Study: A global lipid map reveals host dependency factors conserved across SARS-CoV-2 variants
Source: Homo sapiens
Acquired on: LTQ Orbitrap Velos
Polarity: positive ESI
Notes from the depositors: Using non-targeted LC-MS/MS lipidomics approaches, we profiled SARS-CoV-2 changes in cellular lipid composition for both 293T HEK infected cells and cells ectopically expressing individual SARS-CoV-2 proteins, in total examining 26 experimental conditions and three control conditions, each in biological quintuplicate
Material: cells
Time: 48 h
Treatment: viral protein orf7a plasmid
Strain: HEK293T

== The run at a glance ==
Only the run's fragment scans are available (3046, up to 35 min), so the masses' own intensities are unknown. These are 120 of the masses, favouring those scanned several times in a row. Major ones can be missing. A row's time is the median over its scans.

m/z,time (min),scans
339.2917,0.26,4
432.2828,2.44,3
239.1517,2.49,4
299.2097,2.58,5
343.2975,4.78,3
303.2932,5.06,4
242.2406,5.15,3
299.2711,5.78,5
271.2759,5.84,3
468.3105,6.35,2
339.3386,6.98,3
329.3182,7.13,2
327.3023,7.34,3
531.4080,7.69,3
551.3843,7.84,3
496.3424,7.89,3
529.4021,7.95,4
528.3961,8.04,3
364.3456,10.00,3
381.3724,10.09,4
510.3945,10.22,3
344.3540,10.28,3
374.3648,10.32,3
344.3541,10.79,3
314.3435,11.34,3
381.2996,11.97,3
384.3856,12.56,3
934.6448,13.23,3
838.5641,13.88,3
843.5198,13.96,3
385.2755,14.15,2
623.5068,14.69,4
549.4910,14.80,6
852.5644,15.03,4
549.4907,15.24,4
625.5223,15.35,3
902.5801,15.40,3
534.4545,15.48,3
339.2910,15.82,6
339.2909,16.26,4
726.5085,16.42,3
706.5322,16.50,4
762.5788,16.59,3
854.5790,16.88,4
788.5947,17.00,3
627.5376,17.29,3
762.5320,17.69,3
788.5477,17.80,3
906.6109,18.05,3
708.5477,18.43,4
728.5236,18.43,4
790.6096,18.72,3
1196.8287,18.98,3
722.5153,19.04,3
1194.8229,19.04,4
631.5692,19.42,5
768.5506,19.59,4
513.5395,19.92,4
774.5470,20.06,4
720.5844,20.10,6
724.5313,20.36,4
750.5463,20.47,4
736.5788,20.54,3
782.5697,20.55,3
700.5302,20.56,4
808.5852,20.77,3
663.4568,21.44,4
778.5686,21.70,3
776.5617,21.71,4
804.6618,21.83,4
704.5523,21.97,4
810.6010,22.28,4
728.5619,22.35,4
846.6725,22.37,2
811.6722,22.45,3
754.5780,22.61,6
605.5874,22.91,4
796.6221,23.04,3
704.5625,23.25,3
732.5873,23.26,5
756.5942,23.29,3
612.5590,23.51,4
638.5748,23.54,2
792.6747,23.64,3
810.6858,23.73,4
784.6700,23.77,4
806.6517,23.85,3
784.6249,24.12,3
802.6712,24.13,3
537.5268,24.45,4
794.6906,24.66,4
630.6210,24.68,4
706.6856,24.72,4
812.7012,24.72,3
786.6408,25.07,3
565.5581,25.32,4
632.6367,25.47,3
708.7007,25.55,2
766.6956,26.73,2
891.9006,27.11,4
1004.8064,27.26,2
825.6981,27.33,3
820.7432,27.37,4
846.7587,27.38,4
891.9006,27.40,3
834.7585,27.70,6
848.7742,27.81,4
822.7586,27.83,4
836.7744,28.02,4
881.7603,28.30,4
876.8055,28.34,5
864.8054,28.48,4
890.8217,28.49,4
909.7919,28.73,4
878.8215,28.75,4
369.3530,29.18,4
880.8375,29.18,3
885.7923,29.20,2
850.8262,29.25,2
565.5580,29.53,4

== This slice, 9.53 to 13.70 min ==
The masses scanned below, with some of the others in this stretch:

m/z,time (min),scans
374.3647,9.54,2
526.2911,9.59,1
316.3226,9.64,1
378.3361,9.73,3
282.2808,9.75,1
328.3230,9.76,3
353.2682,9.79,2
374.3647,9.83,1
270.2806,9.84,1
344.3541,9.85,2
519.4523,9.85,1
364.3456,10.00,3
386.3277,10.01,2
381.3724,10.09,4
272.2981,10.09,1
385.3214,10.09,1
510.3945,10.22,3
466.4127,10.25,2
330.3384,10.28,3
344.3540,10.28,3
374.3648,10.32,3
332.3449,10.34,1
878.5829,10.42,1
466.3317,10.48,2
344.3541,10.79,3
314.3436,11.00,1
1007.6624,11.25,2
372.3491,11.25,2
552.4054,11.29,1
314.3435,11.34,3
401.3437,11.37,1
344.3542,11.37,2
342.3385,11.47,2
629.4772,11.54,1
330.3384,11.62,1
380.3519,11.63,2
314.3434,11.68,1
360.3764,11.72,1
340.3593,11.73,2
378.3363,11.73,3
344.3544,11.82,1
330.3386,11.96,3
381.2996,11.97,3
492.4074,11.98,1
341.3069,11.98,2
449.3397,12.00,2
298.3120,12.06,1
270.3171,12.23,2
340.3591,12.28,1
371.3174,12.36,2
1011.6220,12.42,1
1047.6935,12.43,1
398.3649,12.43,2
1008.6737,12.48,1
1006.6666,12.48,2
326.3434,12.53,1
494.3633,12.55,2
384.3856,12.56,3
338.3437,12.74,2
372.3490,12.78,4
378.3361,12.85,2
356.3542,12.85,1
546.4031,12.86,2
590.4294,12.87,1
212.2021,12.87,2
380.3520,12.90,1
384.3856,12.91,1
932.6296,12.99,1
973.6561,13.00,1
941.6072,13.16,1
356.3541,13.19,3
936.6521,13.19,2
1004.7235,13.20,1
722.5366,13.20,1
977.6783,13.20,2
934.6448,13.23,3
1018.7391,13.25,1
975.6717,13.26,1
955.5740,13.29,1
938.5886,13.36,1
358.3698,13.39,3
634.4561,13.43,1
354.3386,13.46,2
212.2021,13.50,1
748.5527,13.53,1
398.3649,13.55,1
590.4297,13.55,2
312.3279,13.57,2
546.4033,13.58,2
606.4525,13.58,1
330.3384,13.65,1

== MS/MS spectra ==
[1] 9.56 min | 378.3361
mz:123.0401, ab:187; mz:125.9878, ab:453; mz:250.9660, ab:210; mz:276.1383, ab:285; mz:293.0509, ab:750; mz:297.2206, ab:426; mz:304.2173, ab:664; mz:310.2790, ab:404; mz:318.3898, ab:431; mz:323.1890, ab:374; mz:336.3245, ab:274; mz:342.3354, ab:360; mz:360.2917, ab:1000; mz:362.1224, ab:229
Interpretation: Composition C22H45NNaO2+; not identified further. Another ion of the same compound would help confirm this. Some main peaks are unassigned, so the spectrum may be mixed.

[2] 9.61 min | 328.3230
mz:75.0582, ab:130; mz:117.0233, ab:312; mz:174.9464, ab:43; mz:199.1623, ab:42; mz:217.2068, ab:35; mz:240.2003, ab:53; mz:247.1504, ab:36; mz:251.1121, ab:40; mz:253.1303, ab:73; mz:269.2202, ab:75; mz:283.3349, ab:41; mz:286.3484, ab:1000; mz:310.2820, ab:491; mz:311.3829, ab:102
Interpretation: Best ion formula, uncertain: C20H42NO2+. Some main peaks are unassigned, so the spectrum may be mixed.

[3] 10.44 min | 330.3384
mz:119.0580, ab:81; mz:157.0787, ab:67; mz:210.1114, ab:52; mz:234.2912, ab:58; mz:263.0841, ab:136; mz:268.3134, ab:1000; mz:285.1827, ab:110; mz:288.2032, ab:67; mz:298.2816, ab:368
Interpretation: Composition C20H44NO2+; not identified further.
Chance of each structure for C20H40O2 [M+NH4]+:
- eicosanoate, CCCCCCCCCCCCCCCCCCCC(=O)O, p=0.49
- ethyl stearate, CCCCCCCCCCCCCCCCCC(=O)OCC, p=0.07
- Decyl decanoate, CCCCCCCCCCOC(=O)CCCCCCCCC, p=0.04
- something else, p=0.40

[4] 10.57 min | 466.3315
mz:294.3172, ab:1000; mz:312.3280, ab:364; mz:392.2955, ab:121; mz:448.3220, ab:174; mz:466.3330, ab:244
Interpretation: Likely formula C23H48NO6P ([M+H]+, ion C23H49NO6P+).
Peaks:
- 294.3172 C20H40N+
- 312.3280 C20H42NO+
- 392.2955 C20H43NO4P+ loss of C3H6O2
- 448.3220 C23H47NO5P+ loss of H2O
- 466.3330 precursor

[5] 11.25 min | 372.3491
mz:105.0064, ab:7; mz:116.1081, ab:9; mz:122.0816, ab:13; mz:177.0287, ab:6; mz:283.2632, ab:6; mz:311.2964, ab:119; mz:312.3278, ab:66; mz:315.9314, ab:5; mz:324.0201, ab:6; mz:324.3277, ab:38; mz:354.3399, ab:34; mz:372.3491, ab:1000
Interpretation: Likely formula C22H45NO3 ([M+H]+, ion C22H46NO3+).
Chance of each structure for C22H45NO3 [M+H]+:
- N,N-bis(2-hydroxyethyl)octadecanamide, CCCCCCCCCCCCCCCCCC(=O)N(CCO)CCO, p=0.17
- 2-(2-hydroxyethylamino)ethyl octadecanoate, CCCCCCCCCCCCCCCCCC(=O)OCCNCCO, p=0.07
- something else, p=0.76
Peaks:
- 116.1081 C6H14NO+
- 122.0816 C4H12NO3+
- 311.2964 C20H39O2+ loss of C2H7NO
- 312.3278 C20H42NO+ loss of C2H4O2
- 324.3277 C21H42NO+ loss of CH4O2
- 354.3399 C22H44NO2+ loss of H2O
- 372.3491 precursor

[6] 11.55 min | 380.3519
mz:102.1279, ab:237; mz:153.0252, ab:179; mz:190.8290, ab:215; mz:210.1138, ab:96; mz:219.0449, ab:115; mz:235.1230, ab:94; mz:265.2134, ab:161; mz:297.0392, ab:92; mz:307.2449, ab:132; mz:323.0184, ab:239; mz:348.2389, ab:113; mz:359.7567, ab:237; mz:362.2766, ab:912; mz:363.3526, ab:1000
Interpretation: Composition C22H47NNaO2+; not identified further. Another ion of the same compound would help confirm this. Some main peaks are unassigned, so the spectrum may be mixed.

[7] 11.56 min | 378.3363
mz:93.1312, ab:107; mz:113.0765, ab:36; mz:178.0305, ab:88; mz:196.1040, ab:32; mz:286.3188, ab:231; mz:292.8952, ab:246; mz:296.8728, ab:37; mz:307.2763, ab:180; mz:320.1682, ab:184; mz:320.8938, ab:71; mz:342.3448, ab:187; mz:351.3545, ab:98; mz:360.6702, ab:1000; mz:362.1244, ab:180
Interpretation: Composition C22H45NNaO2+; not identified further. Another ion of the same compound would help confirm this. Some main peaks are unassigned, so the spectrum may be mixed.

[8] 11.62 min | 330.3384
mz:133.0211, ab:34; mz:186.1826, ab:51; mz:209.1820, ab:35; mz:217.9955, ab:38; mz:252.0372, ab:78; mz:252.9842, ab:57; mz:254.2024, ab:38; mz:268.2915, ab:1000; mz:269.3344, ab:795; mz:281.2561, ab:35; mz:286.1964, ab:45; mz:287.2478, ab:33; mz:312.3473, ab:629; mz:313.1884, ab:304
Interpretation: Best ion formula, uncertain: C20H44NO2+. A better scan would help confirm this. Some main peaks are unassigned, so the spectrum may be mixed.

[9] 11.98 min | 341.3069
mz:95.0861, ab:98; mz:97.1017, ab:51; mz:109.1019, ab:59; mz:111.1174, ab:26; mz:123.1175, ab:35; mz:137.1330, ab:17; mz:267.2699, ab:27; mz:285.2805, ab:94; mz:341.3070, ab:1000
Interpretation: Composition C21H41O3+; not identified further. Class: Glycerolipids.
Peaks:
- 95.0861 C7H11+
- 97.1017 C7H13+
- 109.1019 C8H13+
- 111.1174 C8H15+
- 123.1175 C9H15+
- 137.1330 C10H17+
- 267.2699 C18H35O+ loss of C3H6O2
- 285.2805 C18H37O2+ loss of C3H4O
- 341.3070 precursor

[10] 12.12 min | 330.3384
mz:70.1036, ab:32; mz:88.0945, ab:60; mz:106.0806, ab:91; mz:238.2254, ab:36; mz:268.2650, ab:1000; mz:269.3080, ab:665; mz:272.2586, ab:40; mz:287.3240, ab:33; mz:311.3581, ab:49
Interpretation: Composition C20H44NO2+; not identified further.
Chance of each structure for C20H40O2 [M+NH4]+:
- eicosanoate, CCCCCCCCCCCCCCCCCCCC(=O)O, p=0.16
- something else, p=0.84
Peaks:
- 268.2650 C17H34NO+

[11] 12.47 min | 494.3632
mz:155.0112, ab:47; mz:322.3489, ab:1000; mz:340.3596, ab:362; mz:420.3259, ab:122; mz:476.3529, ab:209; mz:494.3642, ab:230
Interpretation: Lipid LPE O-20:1 (C25H52NO6P, [M+H]+); chains and positions are not fixed.
Peaks:
- 155.0112 C3H8O5P+
- 322.3489 C22H44N+
- 340.3596 C22H46NO+
- 420.3259 C22H47NO4P+ loss of C3H6O2
- 476.3529 C25H51NO5P+ loss of H2O
- 494.3642 precursor

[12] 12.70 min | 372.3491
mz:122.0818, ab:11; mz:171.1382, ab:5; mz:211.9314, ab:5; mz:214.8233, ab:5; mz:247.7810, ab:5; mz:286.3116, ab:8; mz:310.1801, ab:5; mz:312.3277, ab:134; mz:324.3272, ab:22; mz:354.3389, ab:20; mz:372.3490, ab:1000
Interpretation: Composition C22H46NO3+; not identified further.
Chance of each structure for C22H45NO3 [M+H]+:
- N,N-bis(2-hydroxyethyl)octadec-9-en-1-amine oxide, CCCCCCCCC=CCCCCCCCC[N+]([O-])(CCO)CCO, p=0.24
- something else, p=0.76
Peaks:
- 122.0818 C4H12NO3+
- 171.1382 C10H19O2+
- 286.3116 C18H40NO+ loss of C4H6O2
- 312.3277 C20H42NO+ loss of C2H4O2
- 324.3272 C21H42NO+ loss of CH4O2
- 354.3389 C22H44NO2+ loss of H2O
- 372.3490 precursor

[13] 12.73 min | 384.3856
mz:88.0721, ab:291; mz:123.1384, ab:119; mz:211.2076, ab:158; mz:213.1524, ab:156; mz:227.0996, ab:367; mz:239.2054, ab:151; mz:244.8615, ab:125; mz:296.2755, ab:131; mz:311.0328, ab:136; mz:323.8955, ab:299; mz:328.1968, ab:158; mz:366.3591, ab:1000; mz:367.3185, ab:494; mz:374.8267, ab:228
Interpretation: Best ion formula, uncertain: C24H50NO2+. Some main peaks are unassigned, so the spectrum may be mixed.

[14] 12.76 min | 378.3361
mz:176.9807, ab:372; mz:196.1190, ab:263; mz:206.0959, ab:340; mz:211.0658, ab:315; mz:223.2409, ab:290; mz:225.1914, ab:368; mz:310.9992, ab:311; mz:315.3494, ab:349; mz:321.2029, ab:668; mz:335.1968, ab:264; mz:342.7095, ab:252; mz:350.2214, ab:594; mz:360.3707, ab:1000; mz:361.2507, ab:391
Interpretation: Best ion formula, uncertain: C22H45NNaO2+. Another ion of the same compound would help confirm this. Some main peaks are unassigned, so the spectrum may be mixed.

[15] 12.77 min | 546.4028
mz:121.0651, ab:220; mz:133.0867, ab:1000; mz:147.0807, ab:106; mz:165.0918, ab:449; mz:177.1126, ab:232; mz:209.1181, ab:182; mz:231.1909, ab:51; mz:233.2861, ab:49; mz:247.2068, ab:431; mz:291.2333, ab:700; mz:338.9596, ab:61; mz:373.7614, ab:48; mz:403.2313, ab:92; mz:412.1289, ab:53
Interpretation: Tentatively CCCCCCCCCc1ccc(OCCOCCOCCOCCOCCOCCOCCO)cc1 or a related isomer (C29H52O8, [M+NH4]+).
Chance of each structure for C29H52O8 [M+NH4]+:
- CCCCCCCCCc1ccc(OCCOCCOCCOCCOCCOCCOCCO)cc1, p=0.21
- CCCCCCC(C)(C)c1ccc(OCCOCCOCCOCCOCCOCCOCCO)cc1, p=0.17
- something else, p=0.62
Peaks:
- 121.0651 C8H9O+
- 147.0807 C10H11O+
- 165.0918 C10H13O2+
- 209.1181 C12H17O3+
- 247.2068 C17H27O+
- 291.2333 C19H31O2+

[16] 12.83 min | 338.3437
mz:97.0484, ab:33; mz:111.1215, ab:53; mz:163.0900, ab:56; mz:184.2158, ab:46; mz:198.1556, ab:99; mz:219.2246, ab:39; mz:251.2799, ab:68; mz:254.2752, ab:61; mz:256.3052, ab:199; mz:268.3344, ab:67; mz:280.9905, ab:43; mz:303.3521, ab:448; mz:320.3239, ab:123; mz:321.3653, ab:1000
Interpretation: Best ion formula, uncertain: C22H44NO+. A better scan would help confirm this. Some main peaks are unassigned, so the spectrum may be mixed.

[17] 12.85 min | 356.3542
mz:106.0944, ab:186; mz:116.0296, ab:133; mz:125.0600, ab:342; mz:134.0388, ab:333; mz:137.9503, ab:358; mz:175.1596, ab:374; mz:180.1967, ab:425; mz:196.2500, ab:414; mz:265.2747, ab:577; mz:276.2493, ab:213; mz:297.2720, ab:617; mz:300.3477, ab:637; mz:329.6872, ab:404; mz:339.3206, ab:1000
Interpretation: Best ion formula, uncertain: C22H46NO2+.

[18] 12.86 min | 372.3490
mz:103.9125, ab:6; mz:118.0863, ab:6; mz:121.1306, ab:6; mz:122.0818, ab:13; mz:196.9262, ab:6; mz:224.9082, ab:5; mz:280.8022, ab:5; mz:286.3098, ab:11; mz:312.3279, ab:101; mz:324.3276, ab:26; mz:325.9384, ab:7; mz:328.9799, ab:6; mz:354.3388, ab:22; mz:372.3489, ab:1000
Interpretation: Composition C22H46NO3+; not identified further.
Chance of each structure for C22H45NO3 [M+H]+:
- N,N-bis(2-hydroxyethyl)octadec-9-en-1-amine oxide, CCCCCCCCC=CCCCCCCCC[N+]([O-])(CCO)CCO, p=0.24
- something else, p=0.76
Peaks:
- 118.0863 C5H12NO2+
- 122.0818 C4H12NO3+
- 312.3279 C20H42NO+ loss of C2H4O2
- 324.3276 C21H42NO+ loss of CH4O2
- 354.3388 C22H44NO2+ loss of H2O
- 372.3489 precursor

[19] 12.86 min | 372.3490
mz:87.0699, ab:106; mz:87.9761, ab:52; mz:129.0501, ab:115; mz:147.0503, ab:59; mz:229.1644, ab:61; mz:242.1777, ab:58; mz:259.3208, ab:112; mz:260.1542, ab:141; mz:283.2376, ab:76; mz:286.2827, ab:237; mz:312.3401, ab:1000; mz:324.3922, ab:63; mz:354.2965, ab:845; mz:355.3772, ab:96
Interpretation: Best ion formula, uncertain: C22H46NO3+. Some main peaks are unassigned, so the spectrum may be mixed.

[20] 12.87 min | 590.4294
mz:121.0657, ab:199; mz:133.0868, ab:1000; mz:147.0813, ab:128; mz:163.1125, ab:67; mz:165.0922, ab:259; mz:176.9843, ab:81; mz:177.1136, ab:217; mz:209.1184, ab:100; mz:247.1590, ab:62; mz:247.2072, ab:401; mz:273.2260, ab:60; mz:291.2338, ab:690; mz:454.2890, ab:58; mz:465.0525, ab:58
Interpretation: Tentatively CCCCCCCCCc1ccc(OCCOCCOCCOCCOCCOCCOCCOCCO)cc1 or a related isomer (C31H56O9, [M+NH4]+).
Chance of each structure for C31H56O9 [M+NH4]+:
- CCCCCCCCCc1ccc(OCCOCCOCCOCCOCCOCCOCCOCCO)cc1, p=0.33
- CCC(C)CCC(CC)c1ccc(OCCOCCOCCOCCOCCOCCOCCOCCO)cc1, p=0.04
- CCCCCCC(C)(C)c1ccc(OCCOCCOCCOCCOCCOCCOCCOCCO)cc1, p=0.04
- CCCCC(CCCC)c1ccc(OCCOCCOCCOCCOCCOCCOCCOCCO)cc1, p=0.03
- something else, p=0.56
Peaks:
- 121.0657 C8H9O+
- 147.0813 C10H11O+
- 163.1125 C11H15O+
- 165.0922 C10H13O2+
- 209.1184 C12H17O3+
- 247.2072 C17H27O+
- 291.2338 C19H31O2+

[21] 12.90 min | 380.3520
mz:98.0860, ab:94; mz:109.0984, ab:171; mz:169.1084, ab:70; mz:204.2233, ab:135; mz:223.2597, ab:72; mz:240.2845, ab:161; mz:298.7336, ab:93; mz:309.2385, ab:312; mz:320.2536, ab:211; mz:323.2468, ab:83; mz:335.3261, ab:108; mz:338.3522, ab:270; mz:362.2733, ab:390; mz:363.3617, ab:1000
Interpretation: Best ion formula, uncertain: C22H47NNaO2+. Another ion of the same compound would help confirm this. Some main peaks are unassigned, so the spectrum may be mixed.

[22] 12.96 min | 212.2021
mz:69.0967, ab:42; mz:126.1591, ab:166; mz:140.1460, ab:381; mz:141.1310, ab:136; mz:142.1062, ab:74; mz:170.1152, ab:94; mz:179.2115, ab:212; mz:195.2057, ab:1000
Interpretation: Best ion formula, uncertain: C13H26NO+. Some main peaks are unassigned, so the spectrum may be mixed.

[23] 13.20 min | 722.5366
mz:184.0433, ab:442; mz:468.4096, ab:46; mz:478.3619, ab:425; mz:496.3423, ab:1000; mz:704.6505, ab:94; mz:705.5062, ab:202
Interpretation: Best ion formula, uncertain: C38H77NO9P+. A better scan would help confirm this.

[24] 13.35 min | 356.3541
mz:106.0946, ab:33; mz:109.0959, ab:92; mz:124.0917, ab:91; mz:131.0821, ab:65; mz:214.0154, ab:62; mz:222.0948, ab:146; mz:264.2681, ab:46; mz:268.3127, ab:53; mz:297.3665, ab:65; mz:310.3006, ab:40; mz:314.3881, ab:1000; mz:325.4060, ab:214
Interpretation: Composition C22H46NO2+; not identified further. Some main peaks are unassigned, so the spectrum may be mixed.

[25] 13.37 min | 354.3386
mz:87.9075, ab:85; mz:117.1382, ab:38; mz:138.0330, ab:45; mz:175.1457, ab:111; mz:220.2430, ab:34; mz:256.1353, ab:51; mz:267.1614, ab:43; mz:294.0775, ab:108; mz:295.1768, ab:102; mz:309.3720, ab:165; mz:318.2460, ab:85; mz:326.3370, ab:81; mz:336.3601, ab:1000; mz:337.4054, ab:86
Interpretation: Composition C22H44NO2+; not identified further. A better scan would help confirm this. Some main peaks are unassigned, so the spectrum may be mixed.

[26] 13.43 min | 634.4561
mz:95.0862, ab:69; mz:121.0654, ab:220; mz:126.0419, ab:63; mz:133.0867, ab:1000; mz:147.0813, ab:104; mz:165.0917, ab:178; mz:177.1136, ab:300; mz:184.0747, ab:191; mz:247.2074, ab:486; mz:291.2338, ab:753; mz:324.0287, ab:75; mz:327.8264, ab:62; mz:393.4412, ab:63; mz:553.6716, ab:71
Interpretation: Nonoxynol-9, CCCCCCCCCc1ccc(OCCOCCOCCOCCOCCOCCOCCOCCOCCO)cc1 or a close isomer (C33H60O10, [M+NH4]+). Class: Phenol ethers.
Chance of each structure for C33H60O10 [M+NH4]+:
- Nonoxynol-9, CCCCCCCCCc1ccc(OCCOCCOCCOCCOCCOCCOCCOCCOCCO)cc1, p=0.32
- CCC(C)CC(C)(CC)c1ccc(OCCOCCOCCOCCOCCOCCOCCOCCOCCO)cc1, p=0.06
- CCC(C)CCC(CC)c1ccc(OCCOCCOCCOCCOCCOCCOCCOCCOCCO)cc1, p=0.05
- CCCCCCC(C)(C)c1ccc(OCCOCCOCCOCCOCCOCCOCCOCCOCCO)cc1, p=0.04
- something else, p=0.53
Peaks:
- 95.0862 C7H11+
- 121.0654 C8H9O+
- 133.0867 C6H13O3+
- 147.0813 C10H11O+
- 165.0917 C10H13O2+
- 177.1136 C8H17O4+
- 247.2074 C17H27O+
- 291.2338 C19H31O2+

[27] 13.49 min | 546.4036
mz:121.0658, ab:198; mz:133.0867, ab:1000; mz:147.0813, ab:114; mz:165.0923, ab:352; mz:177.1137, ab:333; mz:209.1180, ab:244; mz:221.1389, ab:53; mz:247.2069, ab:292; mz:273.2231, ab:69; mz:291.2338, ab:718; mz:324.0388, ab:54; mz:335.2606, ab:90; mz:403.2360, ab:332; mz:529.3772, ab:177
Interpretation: Tentatively CCCCCCCCCc1ccc(OCCOCCOCCOCCOCCOCCOCCO)cc1 or a related isomer (C29H52O8, [M+NH4]+).
Chance of each structure for C29H52O8 [M+NH4]+:
- CCCCCCCCCc1ccc(OCCOCCOCCOCCOCCOCCOCCO)cc1, p=0.21
- CCCCCCC(C)(C)c1ccc(OCCOCCOCCOCCOCCOCCOCCO)cc1, p=0.17
- something else, p=0.62
Peaks:
- 121.0658 C8H9O+
- 147.0813 C10H11O+
- 165.0923 C10H13O2+
- 209.1180 C12H17O3+
- 247.2069 C17H27O+
- 273.2231 C19H29O+
- 291.2338 C19H31O2+
- 403.2360 C20H35O8+
- 529.3772 C29H53O8+ loss of NH3

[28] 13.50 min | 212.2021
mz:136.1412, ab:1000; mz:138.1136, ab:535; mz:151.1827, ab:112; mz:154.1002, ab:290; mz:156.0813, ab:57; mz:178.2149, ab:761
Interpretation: Best ion formula, uncertain: C13H26NO+. Some main peaks are unassigned, so the spectrum may be mixed.

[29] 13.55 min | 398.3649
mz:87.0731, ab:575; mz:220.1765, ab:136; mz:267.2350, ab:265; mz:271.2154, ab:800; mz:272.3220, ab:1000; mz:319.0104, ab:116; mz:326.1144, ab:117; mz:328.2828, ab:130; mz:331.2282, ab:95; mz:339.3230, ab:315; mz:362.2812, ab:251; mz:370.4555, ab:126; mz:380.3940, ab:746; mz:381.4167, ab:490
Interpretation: Composition C24H48NO3+; not identified further. A better scan would help confirm this. Some main peaks are unassigned, so the spectrum may be mixed.

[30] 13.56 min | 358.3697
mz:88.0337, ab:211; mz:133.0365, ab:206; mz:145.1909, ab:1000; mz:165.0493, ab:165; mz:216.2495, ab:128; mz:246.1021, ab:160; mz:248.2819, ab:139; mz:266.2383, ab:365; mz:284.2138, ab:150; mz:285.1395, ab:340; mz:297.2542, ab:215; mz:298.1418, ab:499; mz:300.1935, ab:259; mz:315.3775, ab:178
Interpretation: Best ion formula, uncertain: C22H48NO2+.

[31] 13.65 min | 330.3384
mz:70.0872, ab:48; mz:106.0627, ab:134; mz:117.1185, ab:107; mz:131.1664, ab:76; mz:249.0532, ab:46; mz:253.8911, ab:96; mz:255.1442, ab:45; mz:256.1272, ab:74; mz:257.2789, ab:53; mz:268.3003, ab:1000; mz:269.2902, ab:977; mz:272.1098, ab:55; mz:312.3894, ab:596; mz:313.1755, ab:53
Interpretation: Composition C20H44NO2+; not identified further. Some main peaks are unassigned, so the spectrum may be mixed.

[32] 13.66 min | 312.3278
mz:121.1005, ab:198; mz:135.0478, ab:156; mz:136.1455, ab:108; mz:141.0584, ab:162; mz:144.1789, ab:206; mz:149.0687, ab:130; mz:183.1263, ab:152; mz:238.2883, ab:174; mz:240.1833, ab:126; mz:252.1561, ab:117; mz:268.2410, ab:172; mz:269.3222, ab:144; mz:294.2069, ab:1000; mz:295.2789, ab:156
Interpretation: Best ion formula, uncertain: C20H42NO+. A better scan would help confirm this. Some main peaks are unassigned, so the spectrum may be mixed.

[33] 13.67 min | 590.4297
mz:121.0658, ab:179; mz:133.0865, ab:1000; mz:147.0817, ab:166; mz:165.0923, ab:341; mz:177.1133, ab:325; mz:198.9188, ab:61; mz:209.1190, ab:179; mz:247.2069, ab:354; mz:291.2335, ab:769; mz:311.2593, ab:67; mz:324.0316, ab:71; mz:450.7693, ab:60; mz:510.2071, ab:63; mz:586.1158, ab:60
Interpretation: Tentatively CCCCCCCCCc1ccc(OCCOCCOCCOCCOCCOCCOCCOCCO)cc1 or a related isomer (C31H56O9, [M+NH4]+).
Chance of each structure for C31H56O9 [M+NH4]+:
- CCCCCCCCCc1ccc(OCCOCCOCCOCCOCCOCCOCCOCCO)cc1, p=0.34
- CCC(C)CCC(CC)c1ccc(OCCOCCOCCOCCOCCOCCOCCOCCO)cc1, p=0.04
- CCCCCCC(C)(C)c1ccc(OCCOCCOCCOCCOCCOCCOCCOCCO)cc1, p=0.04
- CCCCC(CCCC)c1ccc(OCCOCCOCCOCCOCCOCCOCCOCCO)cc1, p=0.03
- something else, p=0.55
Peaks:
- 121.0658 C8H9O+
- 147.0817 C10H11O+
- 165.0923 C10H13O2+
- 209.1190 C12H17O3+
- 247.2069 C17H27O+
- 291.2335 C19H31O2+
- 311.2593 C19H35O3+

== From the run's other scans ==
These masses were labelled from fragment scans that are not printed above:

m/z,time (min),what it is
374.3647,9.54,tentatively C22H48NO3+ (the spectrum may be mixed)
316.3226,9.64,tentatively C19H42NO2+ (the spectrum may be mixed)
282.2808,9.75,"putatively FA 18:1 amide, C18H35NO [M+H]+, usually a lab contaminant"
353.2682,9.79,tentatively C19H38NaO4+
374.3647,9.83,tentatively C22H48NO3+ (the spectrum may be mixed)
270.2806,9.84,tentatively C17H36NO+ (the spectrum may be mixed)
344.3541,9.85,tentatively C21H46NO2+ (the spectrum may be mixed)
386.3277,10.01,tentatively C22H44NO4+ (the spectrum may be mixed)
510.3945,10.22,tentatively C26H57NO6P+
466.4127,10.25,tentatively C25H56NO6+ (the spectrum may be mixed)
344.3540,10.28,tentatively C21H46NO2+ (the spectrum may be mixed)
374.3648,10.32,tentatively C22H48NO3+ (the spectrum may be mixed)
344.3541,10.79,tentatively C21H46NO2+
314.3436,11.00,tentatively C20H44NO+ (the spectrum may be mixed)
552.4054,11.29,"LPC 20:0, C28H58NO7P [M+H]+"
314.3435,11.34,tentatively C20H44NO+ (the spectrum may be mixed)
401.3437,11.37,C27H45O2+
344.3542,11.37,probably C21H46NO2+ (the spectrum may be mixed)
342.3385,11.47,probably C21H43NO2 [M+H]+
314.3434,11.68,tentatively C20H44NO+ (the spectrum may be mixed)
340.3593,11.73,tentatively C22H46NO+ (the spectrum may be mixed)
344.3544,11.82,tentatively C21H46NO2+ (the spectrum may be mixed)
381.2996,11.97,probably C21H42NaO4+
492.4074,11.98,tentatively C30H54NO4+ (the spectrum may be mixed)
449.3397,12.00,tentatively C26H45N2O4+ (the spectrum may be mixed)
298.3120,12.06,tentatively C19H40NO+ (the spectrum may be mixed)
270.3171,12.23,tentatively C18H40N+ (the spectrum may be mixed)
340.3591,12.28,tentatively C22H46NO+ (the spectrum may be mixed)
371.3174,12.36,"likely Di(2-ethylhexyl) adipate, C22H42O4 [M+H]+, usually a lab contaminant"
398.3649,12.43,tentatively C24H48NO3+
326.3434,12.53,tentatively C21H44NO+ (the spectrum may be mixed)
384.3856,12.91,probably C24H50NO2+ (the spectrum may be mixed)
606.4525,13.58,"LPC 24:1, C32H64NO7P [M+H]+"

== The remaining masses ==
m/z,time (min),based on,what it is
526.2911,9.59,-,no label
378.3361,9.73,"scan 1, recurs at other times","probably C22H45NNaO2+ (the spectrum may be mixed) (perhaps background, or a peak's tail)"
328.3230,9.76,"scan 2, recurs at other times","tentatively C20H42NO2+ (the spectrum may be mixed) (perhaps background, or a peak's tail)"
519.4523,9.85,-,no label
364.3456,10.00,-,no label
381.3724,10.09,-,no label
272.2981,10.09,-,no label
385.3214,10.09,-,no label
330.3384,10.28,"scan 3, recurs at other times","C20H44NO2+ (perhaps background, or a peak's tail)"
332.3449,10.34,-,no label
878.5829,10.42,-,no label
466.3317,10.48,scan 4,probably C23H48NO6P [M+H]+
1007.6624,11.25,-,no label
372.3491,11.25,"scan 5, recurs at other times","probably C22H45NO3 [M+H]+ (perhaps background, or a peak's tail)"
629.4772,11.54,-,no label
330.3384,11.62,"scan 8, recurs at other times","tentatively C20H44NO2+ (the spectrum may be mixed) (perhaps background, or a peak's tail)"
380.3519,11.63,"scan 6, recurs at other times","probably C22H47NNaO2+ (the spectrum may be mixed) (perhaps background, or a peak's tail)"
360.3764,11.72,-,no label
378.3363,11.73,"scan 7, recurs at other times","probably C22H45NNaO2+ (the spectrum may be mixed) (perhaps background, or a peak's tail)"
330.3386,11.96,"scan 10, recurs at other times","C20H44NO2+ (perhaps background, or a peak's tail)"
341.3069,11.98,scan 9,C21H41O3+
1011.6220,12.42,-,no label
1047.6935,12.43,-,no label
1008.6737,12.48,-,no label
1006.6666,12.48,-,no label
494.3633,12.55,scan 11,"LPE O-20:1, C25H52NO6P [M+H]+"
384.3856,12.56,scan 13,tentatively C24H50NO2+ (the spectrum may be mixed)
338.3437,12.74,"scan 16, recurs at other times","tentatively C22H44NO+ (the spectrum may be mixed) (perhaps background, or a peak's tail)"
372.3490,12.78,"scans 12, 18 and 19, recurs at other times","C22H46NO3+ (perhaps background, or a peak's tail)"
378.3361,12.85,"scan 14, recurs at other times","tentatively C22H45NNaO2+ (the spectrum may be mixed) (perhaps background, or a peak's tail)"
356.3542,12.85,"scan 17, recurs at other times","tentatively C22H46NO2+ (perhaps background, or a peak's tail)"
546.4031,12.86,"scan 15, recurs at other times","tentatively CCCCCCCCCc1ccc(OCCOCCOCCOCCOCCOCCOCCO)cc1 or an isomer, C29H52O8 [M+NH4]+, usually a lab contaminant (perhaps background, or a peak's tail)"
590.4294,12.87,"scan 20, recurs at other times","tentatively CCCCCCCCCc1ccc(OCCOCCOCCOCCOCCOCCOCCOCCO)cc1 or an isomer, C31H56O9 [M+NH4]+, usually a lab contaminant (perhaps background, or a peak's tail)"
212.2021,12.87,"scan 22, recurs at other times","tentatively C13H26NO+ (the spectrum may be mixed) (perhaps background, or a peak's tail)"
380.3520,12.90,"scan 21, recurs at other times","tentatively C22H47NNaO2+ (the spectrum may be mixed) (perhaps background, or a peak's tail)"
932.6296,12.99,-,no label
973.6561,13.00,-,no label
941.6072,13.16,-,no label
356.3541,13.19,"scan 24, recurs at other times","probably C22H46NO2+ (the spectrum may be mixed) (perhaps background, or a peak's tail)"
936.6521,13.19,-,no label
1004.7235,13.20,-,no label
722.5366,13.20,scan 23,tentatively C38H77NO9P+
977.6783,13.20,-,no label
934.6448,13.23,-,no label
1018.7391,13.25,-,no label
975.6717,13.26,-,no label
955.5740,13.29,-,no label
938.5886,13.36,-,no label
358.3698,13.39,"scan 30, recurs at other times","tentatively C22H48NO2+ (perhaps background, or a peak's tail)"
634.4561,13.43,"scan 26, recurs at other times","Nonoxynol-9 or an isomer, C33H60O10 [M+NH4]+, usually a lab contaminant (perhaps background, or a peak's tail)"
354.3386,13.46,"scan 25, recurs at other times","probably C22H44NO2+ (the spectrum may be mixed) (perhaps background, or a peak's tail)"
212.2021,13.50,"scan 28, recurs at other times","tentatively C13H26NO+ (the spectrum may be mixed) (perhaps background, or a peak's tail)"
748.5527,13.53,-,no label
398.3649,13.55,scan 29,probably C24H48NO3+ (the spectrum may be mixed)
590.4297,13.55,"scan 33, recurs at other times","tentatively CCCCCCCCCc1ccc(OCCOCCOCCOCCOCCOCCOCCOCCO)cc1 or an isomer, C31H56O9 [M+NH4]+, usually a lab contaminant (perhaps background, or a peak's tail)"
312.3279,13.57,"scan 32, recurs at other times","tentatively C20H42NO+ (the spectrum may be mixed) (perhaps background, or a peak's tail)"
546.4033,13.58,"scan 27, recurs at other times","tentatively CCCCCCCCCc1ccc(OCCOCCOCCOCCOCCOCCOCCO)cc1 or an isomer, C29H52O8 [M+NH4]+, usually a lab contaminant (perhaps background, or a peak's tail)"
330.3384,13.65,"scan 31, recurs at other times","probably C20H44NO2+ (the spectrum may be mixed) (perhaps background, or a peak's tail)"